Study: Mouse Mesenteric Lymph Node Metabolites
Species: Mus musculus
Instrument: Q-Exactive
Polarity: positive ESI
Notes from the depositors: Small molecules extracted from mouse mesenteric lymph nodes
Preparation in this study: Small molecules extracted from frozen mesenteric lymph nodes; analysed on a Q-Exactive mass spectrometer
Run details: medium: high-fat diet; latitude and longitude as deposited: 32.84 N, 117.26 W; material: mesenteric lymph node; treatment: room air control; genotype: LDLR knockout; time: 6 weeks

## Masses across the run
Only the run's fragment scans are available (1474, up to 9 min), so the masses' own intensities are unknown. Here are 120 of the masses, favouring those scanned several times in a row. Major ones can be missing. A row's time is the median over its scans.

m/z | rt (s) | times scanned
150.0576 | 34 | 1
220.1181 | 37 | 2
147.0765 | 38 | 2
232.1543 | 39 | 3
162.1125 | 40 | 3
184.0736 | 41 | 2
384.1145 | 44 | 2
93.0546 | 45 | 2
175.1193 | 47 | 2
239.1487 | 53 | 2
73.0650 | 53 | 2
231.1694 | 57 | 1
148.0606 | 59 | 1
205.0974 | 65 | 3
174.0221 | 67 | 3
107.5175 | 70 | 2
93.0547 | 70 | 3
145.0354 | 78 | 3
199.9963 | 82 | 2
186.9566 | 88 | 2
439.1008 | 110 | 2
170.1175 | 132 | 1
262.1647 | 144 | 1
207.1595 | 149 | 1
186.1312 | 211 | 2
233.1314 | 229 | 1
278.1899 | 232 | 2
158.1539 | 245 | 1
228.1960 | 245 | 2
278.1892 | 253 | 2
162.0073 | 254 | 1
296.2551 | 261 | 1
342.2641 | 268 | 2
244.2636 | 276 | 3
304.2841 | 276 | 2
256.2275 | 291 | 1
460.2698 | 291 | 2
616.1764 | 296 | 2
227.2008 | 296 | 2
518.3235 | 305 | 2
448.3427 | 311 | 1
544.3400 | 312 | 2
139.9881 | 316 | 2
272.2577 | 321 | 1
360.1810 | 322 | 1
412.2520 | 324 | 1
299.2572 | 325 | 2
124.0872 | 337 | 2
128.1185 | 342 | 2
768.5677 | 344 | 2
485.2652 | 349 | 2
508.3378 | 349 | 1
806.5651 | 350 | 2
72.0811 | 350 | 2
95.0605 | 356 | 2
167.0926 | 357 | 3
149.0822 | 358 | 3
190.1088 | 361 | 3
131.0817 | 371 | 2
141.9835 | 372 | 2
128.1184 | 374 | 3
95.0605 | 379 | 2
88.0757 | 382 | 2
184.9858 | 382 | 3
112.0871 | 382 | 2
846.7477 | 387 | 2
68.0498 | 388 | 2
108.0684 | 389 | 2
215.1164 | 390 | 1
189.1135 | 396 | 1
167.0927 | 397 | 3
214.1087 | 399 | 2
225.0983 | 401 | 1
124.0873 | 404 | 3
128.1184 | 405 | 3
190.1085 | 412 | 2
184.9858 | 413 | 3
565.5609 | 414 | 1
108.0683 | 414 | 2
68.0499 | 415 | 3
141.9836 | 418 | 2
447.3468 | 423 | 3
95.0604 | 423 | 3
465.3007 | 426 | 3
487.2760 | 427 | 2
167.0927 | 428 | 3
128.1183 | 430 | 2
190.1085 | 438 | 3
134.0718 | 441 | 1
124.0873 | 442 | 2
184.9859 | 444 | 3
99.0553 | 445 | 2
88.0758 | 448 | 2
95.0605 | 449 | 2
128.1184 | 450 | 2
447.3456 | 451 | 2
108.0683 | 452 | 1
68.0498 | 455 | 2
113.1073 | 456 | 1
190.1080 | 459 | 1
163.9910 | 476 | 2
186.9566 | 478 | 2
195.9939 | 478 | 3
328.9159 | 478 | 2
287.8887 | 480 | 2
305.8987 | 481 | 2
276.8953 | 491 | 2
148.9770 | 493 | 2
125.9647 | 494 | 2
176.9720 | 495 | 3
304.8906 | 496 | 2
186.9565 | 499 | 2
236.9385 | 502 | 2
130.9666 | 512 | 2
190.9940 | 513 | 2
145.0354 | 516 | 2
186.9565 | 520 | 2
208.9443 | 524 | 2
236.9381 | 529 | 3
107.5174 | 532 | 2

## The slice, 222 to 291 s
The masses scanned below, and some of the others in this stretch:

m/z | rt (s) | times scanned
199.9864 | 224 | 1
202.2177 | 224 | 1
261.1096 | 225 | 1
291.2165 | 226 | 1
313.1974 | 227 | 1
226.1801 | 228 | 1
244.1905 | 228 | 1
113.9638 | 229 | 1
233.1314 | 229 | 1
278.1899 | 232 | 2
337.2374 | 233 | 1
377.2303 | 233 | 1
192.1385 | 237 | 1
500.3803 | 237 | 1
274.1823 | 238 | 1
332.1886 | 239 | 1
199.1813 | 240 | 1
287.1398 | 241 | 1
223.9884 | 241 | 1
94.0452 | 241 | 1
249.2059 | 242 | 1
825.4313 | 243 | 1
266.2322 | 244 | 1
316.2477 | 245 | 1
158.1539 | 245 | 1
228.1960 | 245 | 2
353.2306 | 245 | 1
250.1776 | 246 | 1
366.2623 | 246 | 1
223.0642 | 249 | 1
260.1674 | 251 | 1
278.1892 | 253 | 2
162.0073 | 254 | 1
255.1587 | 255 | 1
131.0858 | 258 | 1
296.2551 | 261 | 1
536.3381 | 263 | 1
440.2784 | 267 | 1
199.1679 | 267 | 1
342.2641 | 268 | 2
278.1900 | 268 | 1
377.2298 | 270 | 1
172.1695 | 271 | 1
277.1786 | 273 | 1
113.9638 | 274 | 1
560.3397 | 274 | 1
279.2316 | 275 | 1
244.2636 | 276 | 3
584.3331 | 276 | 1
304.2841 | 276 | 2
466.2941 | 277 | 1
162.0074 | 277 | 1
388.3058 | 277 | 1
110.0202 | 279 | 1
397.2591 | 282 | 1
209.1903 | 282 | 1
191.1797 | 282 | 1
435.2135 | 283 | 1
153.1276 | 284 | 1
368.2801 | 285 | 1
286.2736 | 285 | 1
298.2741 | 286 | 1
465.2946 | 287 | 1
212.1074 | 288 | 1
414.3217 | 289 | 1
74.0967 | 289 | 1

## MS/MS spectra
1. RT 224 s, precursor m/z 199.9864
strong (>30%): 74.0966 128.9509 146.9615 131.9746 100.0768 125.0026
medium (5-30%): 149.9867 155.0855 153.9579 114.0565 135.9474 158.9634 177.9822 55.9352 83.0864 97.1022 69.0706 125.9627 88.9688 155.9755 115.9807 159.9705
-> Reads as inorganic or metal-containing ion.

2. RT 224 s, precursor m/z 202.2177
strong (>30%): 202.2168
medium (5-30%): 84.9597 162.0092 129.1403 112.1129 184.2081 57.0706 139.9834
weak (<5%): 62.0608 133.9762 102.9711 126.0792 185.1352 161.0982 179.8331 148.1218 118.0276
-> Best ion formula, uncertain: C12H28NO+.

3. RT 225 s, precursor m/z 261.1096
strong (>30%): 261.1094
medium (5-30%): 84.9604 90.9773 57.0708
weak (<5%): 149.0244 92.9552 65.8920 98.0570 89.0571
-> Best ion formula, uncertain: C13H18NaO4+. This ion alone may not settle the call.

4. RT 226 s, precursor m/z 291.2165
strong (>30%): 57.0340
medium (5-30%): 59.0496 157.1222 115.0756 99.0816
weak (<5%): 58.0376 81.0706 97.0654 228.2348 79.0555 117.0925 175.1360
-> Tentatively C=CCOCC(C)OCC(C)OCC(C)OCC(C)O or a related isomer (C15H30O5, [M+H]+).
Annotated peaks: 157.1222: C9H17O2+ (C6H14O3 lost); 115.0756: C6H11O2+ (C9H20O3 lost); 99.0816: C6H11O+ (C9H20O4 lost); 59.0496: C3H7O+; 57.0340: C3H5O+
Chance of each structure for C15H30O5 [M+H]+: C=CCOCC(C)OCC(C)OCC(C)OCC(C)O (0.40); 2-[2-[2-(2-prop-2-enoxypropoxy)propoxy]propoxy]propan-1-ol, C=CCOC(C)COC(C)COC(C)COC(C)CO (0.18); not listed (0.42)

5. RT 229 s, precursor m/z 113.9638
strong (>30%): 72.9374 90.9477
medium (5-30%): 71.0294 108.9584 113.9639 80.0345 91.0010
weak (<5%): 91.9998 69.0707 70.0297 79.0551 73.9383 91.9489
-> Reads as iron adduct ion (FeC2H4NO+).

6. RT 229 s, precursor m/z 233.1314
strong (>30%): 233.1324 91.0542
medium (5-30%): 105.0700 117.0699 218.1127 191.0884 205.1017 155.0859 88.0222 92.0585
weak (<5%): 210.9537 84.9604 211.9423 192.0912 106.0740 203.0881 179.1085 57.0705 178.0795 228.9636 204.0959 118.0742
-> By mass alone: 155.0859 C12H11+, 117.0699 C9H9+, 105.0700 C8H9+, 91.0542 C7H7+, 57.0705 C4H9+. Ranked ion formulas (unconfirmed): C10H21N2O2S+ 0.33; C18H17+ 0.21.

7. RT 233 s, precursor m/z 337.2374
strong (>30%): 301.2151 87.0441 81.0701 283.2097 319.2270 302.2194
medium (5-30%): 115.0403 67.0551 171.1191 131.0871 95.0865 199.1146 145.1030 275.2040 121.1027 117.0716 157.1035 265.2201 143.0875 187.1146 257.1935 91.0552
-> Ion formula C20H33O4+; adduct and structure open. This ion alone may not settle the call.

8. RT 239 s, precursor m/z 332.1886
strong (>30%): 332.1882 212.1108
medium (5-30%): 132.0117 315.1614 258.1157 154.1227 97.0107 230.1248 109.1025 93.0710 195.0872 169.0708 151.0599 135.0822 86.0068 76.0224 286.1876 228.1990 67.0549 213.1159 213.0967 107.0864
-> Likely formula C16H29NO4S ([M+H]+, ion C16H30NO4S+). Likely class: Carboxylic acids and derivatives.
Annotated peaks: 332.1882: precursor; 315.1614: C16H27O4S+ (NH3 lost); 258.1157: C12H20NO3S+ (C4H10O lost); 212.1108: C11H18NOS+ (C5H12O3 lost); 154.1227: C9H16NO+ (C7H14O3S lost); 132.0117: C4H6NO2S+; 109.1025: C8H13+; 107.0864: C8H11+; 97.0107: C5H5S+; 93.0710: C7H9+; 86.0068: C3H4NS+; 76.0224: C2H6NS+; 67.0549: C5H7+
Chance of each structure for C16H29NO4S [M+H]+: CCCCOC(=O)CCCCCCCC1NC(C(=O)O)CS1 (in silico) (0.15); not listed (0.85)

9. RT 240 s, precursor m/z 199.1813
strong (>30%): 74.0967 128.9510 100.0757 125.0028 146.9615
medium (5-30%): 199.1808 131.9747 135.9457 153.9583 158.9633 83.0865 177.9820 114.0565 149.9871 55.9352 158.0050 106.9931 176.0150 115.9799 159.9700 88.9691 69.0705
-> Best ion formula, uncertain: C11H23N2O+. A better scan would help confirm this. Some main peaks are unassigned, so the spectrum may be mixed.

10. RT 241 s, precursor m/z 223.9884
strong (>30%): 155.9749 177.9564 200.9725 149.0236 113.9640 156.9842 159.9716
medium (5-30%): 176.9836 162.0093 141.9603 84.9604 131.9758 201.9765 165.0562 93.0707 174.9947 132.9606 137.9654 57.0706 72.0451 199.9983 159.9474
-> Reads as inorganic or metal-containing ion.

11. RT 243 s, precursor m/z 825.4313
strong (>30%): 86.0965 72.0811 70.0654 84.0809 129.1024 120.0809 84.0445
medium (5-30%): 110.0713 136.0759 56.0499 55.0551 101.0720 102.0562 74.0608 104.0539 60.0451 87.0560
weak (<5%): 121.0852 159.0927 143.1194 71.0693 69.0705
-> By mass alone: 120.0809 C8H10N+, 102.0562 C4H8NO2+, 101.0720 C4H9N2O+, 87.0560 C3H7N2O+, 86.0965 C5H12N+, 84.0809 C5H10N+, 84.0445 C4H6NO+, 74.0608 C3H8NO+, 72.0811 C4H10N+, 70.0654 C4H8N+, 60.0451 C2H6NO+, 56.0499 C3H6N+, 55.0551 C4H7+.

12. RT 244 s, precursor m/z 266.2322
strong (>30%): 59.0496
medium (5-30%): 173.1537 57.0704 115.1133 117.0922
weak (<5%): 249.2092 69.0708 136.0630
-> Tentatively Tri(propylene glycol) butyl ether, CCCCOCC(C)OCC(C)OCC(C)O or a related isomer (C13H28O4, [M+NH4]+). Likely class: Organooxygen compounds.
Annotated peaks: 173.1537: C10H21O2+; 117.0922: C6H13O2+; 59.0496: C3H7O+; 57.0704: C4H9+
Chance of each structure for C13H28O4 [M+NH4]+: Tri(propylene glycol) butyl ether, CCCCOCC(C)OCC(C)OCC(C)O (0.37); 3-[3-(3-butoxypropoxy)propoxy]propan-1-ol, CCCCOCCCOCCCOCCCO (0.14); not listed (0.49)

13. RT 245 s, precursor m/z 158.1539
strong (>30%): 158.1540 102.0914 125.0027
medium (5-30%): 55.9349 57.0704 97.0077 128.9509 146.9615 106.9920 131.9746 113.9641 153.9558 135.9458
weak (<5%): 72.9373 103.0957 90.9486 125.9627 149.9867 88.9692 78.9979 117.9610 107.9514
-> Likely formula C9H19NO ([M+H]+, ion C9H20NO+).

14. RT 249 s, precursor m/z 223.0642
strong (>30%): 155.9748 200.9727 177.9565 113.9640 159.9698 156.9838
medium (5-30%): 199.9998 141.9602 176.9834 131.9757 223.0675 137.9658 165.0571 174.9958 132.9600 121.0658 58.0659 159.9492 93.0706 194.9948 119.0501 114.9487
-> Reads as inorganic or metal-containing ion. A better scan would help confirm this.

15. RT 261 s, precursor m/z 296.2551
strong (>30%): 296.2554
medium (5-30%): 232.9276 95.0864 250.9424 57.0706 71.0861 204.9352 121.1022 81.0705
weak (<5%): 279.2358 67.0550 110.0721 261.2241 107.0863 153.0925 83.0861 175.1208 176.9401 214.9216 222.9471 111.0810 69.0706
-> Reads as inorganic or metal-containing ion. A better scan would help confirm this.

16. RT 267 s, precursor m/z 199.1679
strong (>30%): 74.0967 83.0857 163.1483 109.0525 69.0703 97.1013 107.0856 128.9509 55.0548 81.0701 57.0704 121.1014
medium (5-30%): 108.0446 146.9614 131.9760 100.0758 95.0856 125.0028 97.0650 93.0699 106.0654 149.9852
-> Ion formula C12H23O2+; adduct and structure open.
Annotated peaks: 163.1483: C12H19+ (2 H2O lost); 121.1014: C9H13+; 107.0856: C8H11+; 97.1013: C7H13+ (C5H10O2 lost); 97.0650: C6H9O+ (C6H14O lost); 95.0856: C7H11+ (C5H12O2 lost); 93.0699: C7H9+; 83.0857: C6H11+ (C6H12O2 lost); 81.0701: C6H9+ (C6H14O2 lost); 69.0703: C5H9+ (C7H14O2 lost); 57.0704: C4H9+ (C8H14O2 lost); 55.0548: C4H7+ (C8H16O2 lost)

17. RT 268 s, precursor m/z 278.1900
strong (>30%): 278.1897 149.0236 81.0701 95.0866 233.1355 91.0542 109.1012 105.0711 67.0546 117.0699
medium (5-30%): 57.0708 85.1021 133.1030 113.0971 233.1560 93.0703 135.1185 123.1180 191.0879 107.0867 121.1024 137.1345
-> Ion formula C20H24N+; adduct and structure open. Likely class: Dibenzocycloheptenes.
Annotated peaks: 278.1897: precursor; 123.1180: C9H15+ (C11H9N lost); 121.1024: C9H13+ (C11H11N lost); 117.0699: C9H9+ (C11H15N lost); 109.1012: C8H13+ (C12H11N lost); 107.0867: C8H11+ (C12H13N lost); 105.0711: C8H9+ (C12H15N lost); 95.0866: C7H11+ (C13H13N lost); 93.0703: C7H9+ (C13H15N lost); 91.0542: C7H7+ (C13H17N lost); 85.1021: C6H13+ (C14H11N lost); 81.0701: C6H9+ (C14H15N lost); 67.0546: C5H7+; 57.0708: C4H9+

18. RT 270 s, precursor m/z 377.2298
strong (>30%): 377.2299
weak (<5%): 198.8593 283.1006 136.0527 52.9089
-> Best ion formula, uncertain: C20H34NaO5+.

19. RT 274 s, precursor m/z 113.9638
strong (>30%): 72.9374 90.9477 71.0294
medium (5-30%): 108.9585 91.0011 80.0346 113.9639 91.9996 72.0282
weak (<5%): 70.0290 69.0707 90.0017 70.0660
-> Reads as iron adduct ion (FeC2H4NO+).

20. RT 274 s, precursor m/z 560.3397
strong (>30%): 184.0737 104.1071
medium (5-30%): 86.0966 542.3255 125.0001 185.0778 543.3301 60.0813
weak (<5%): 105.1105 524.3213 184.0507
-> By mass alone: 104.1071 C5H14NO+, 86.0966 C5H12N+, 60.0813 C3H10N+. Ranked ion formulas (unconfirmed): C30H51NNaO5S+ 0.12.

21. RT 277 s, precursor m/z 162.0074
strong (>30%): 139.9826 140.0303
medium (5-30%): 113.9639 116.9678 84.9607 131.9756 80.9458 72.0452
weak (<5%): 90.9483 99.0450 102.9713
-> Reads as inorganic or metal-containing ion.

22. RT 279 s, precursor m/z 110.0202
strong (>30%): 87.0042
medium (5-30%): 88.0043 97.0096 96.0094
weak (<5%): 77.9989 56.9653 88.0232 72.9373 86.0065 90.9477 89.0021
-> Reads as inorganic or metal-containing ion. A better scan would help confirm this.

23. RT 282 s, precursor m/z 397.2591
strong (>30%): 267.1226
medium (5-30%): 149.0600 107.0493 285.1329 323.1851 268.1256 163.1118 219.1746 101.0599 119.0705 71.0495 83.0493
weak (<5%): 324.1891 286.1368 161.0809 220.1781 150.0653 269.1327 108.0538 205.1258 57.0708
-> [M+H]+ of C22H36O6, probably CC(C)(C)c1cc(CCC(=O)OCC(CO)(CO)CO)cc(C(C)(C)C)c1O. Likely class: Fatty Acyls.
Annotated peaks: 323.1851: C18H27O5+ (C4H10O lost); 285.1329: C14H21O6+ (C8H16 lost); 267.1226: C14H19O5+ (C8H18O lost); 219.1746: C15H23O+ (piece *Cc1cc(C(C)(C)C)c(O)c(C(C)(C)C)c1); 163.1118: C11H15O+; 149.0600: C9H9O2+; 119.0705: C5H11O3+ (piece *CC(CO)(CO)CO); 107.0493: C7H7O+ hydroxybenzyl; 101.0599: C5H9O2+; 83.0493: C5H7O+; 71.0495: C4H7O+
Chance of each structure for C22H36O6 [M+H]+: CC(C)(C)c1cc(CCC(=O)OCC(CO)(CO)CO)cc(C(C)(C)C)c1O (0.71); CC(C)(C)c1cc(CCC(=O)C(O)C(CO)(CO)CO)cc(C(C)(C)C)c1O (0.03); not listed (0.26)

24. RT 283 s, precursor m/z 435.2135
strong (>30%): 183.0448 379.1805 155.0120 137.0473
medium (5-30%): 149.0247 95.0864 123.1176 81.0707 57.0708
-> Appears at about the same time as scan 23, and together they fit one molecule, C22H36O6, as [M+H]+ there and [M+K]+ here. Tentatively CC(C)(C)c1cc(CCC(=O)OCC(CO)(CO)CO)cc(C(C)(C)C)c1O (C22H36O6, [M+K]+). This ion alone may not settle the call.
Annotated peaks: 183.0448: C12H7O2+; 123.1176: C9H15+; 95.0864: C7H11+; 81.0707: C6H9+; 57.0708: C4H9+

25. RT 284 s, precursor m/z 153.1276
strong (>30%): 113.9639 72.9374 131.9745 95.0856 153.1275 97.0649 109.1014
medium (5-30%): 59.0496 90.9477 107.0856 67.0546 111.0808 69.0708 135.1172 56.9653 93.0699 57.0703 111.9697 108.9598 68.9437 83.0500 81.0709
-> Ion formula C10H17O+; adduct and structure open.

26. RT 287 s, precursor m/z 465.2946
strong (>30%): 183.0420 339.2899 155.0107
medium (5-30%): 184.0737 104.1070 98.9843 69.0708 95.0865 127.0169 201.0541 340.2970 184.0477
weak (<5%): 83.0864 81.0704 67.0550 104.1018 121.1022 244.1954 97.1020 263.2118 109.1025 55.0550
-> Likely formula C23H45O7P ([M+H]+, ion C23H46O7P+). Likely class: Glycerophospholipids.
Annotated peaks: 339.2899: C21H39O3+ (C2H7O4P lost); 183.0420: C5H12O5P+; 155.0107: C3H8O5P+; 98.9843: H4O4P+; 95.0865: C7H11+; 83.0864: C6H11+; 81.0704: C6H9+; 69.0708: C5H9+

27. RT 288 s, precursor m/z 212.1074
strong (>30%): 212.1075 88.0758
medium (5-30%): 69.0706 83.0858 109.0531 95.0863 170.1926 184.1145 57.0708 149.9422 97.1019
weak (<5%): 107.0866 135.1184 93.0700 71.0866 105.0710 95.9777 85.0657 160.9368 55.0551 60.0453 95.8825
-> Ranked ion formulas (unconfirmed): C14H14NO+ 0.85. Under C14H14NO+: assigned product ions: 107.0866 C8H11+, 105.0710 C8H9+, 93.0700 C7H9+, 85.0657 C5H9O+, 69.0706 C5H9+, 60.0453 C2H6NO+, 57.0708 C4H9+, 55.0551 C4H7+.

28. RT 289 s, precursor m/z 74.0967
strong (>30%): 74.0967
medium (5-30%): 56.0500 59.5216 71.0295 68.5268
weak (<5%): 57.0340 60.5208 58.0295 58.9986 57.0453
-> Best ion formula, uncertain: C4H12N+. A better scan would help confirm this.

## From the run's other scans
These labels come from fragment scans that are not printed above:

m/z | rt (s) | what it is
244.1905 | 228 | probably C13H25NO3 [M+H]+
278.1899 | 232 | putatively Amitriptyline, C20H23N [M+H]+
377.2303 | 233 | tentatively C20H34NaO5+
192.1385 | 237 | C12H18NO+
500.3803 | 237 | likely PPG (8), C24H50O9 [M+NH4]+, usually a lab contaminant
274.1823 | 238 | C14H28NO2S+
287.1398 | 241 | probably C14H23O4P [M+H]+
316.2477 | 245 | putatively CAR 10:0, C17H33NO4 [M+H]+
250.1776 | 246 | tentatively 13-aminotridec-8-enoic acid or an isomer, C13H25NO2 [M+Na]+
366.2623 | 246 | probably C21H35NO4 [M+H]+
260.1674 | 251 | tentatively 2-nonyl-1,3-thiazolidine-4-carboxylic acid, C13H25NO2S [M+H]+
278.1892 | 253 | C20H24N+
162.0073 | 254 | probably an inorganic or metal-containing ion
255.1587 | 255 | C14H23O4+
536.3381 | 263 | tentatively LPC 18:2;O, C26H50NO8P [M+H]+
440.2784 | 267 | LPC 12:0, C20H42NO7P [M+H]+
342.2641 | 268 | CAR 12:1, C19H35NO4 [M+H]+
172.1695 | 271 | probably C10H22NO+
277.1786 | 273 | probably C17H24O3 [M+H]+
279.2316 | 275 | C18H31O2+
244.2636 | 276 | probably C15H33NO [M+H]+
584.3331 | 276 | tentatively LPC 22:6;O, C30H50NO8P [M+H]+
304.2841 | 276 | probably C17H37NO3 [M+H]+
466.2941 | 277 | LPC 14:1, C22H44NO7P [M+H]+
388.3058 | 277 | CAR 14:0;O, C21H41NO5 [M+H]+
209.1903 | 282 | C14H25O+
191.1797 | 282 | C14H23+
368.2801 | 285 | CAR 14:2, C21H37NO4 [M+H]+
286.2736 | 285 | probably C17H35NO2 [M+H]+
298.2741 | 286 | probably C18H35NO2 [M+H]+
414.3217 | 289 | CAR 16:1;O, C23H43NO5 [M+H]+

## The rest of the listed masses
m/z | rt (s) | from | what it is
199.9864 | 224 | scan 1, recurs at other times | probably an inorganic or metal-containing ion (perhaps background, or a peak's tail)
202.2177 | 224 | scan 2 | tentatively C12H28NO+
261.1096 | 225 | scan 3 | tentatively C13H18NaO4+
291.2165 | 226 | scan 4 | tentatively C=CCOCC(C)OCC(C)OCC(C)OCC(C)O or an isomer, C15H30O5 [M+H]+, usually a lab contaminant
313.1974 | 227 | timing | probably [M+Na]+ of the molecule that gives 291.2165 (tentatively C=CCOCC(C)OCC(C)OCC(C)OCC(C)O or an isomer), usually a lab contaminant
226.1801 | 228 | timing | probably [M+H-H2O]+ of the molecule that gives 244.1905 (C13H25NO3)
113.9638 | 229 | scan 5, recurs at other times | probably an iron adduct ion (perhaps background, or a peak's tail)
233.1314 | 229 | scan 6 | unlabelled
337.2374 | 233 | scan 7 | probably C20H33O4+
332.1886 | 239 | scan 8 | probably C16H29NO4S [M+H]+
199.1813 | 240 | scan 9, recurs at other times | tentatively C11H23N2O+ (the spectrum may be mixed) (perhaps background, or a peak's tail)
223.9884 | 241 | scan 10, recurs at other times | probably an inorganic or metal-containing ion (perhaps background, or a peak's tail)
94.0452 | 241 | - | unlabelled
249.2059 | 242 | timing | probably [M+H]+ of the molecule that gives 266.2322 (tentatively Tri(propylene glycol) butyl ether or an isomer), usually a lab contaminant
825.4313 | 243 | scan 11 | unlabelled
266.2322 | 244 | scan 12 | tentatively Tri(propylene glycol) butyl ether or an isomer, C13H28O4 [M+NH4]+, usually a lab contaminant
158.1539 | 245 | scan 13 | probably C9H19NO [M+H]+
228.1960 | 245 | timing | probably [M+H]+ of the molecule that gives 250.1776 (tentatively 13-aminotridec-8-enoic acid or an isomer)
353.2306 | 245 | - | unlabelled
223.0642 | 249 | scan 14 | probably an inorganic or metal-containing ion
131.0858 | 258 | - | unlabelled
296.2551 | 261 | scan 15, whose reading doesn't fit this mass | unlabelled
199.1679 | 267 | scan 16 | C12H23O2+
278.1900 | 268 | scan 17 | C20H24N+
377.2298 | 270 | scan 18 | tentatively C20H34NaO5+
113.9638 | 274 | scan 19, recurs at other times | probably an iron adduct ion (perhaps background, or a peak's tail)
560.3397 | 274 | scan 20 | unlabelled
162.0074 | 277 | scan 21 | probably an inorganic or metal-containing ion
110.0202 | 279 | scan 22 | probably an inorganic or metal-containing ion
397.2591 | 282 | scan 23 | likely CC(C)(C)c1cc(CCC(=O)OCC(CO)(CO)CO)cc(C(C)(C)C)c1O, C22H36O6 [M+H]+, usually a lab contaminant
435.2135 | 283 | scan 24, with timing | probably [M+K]+ of the molecule that gives 397.2591 (C22H36O6), usually a lab contaminant
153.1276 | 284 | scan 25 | probably C10H17O+
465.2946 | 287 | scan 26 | probably C23H45O7P [M+H]+
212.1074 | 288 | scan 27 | unlabelled
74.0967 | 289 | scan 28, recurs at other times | tentatively C4H12N+ (perhaps background, or a peak's tail)

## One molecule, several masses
- At 226 s, 2 masses probably come from one molecule, tentatively C=CCOCC(C)OCC(C)OCC(C)OCC(C)O or an isomer (C15H30O5), usually a lab contaminant: 291.2165 [M+H]+ and 313.1974 [M+Na]+.
- At 228 s, 2 masses probably come from one molecule, C13H25NO3: 244.1905 [M+H]+ and 226.1801 [M+H-H2O]+.
- At 244 s, 2 masses probably come from one molecule, tentatively Tri(propylene glycol) butyl ether or an isomer (C13H28O4), usually a lab contaminant: 266.2322 [M+NH4]+ and 249.2059 [M+H]+.
- At 246 s, 2 masses probably come from one molecule, tentatively 13-aminotridec-8-enoic acid or an isomer (C13H25NO2): 250.1776 [M+Na]+ and 228.1960 [M+H]+.
- At 282 s, 2 masses probably come from one molecule, likely CC(C)(C)c1cc(CCC(=O)OCC(CO)(CO)CO)cc(C(C)(C)C)c1O (C22H36O6), usually a lab contaminant: 397.2591 [M+H]+ and 435.2135 [M+K]+.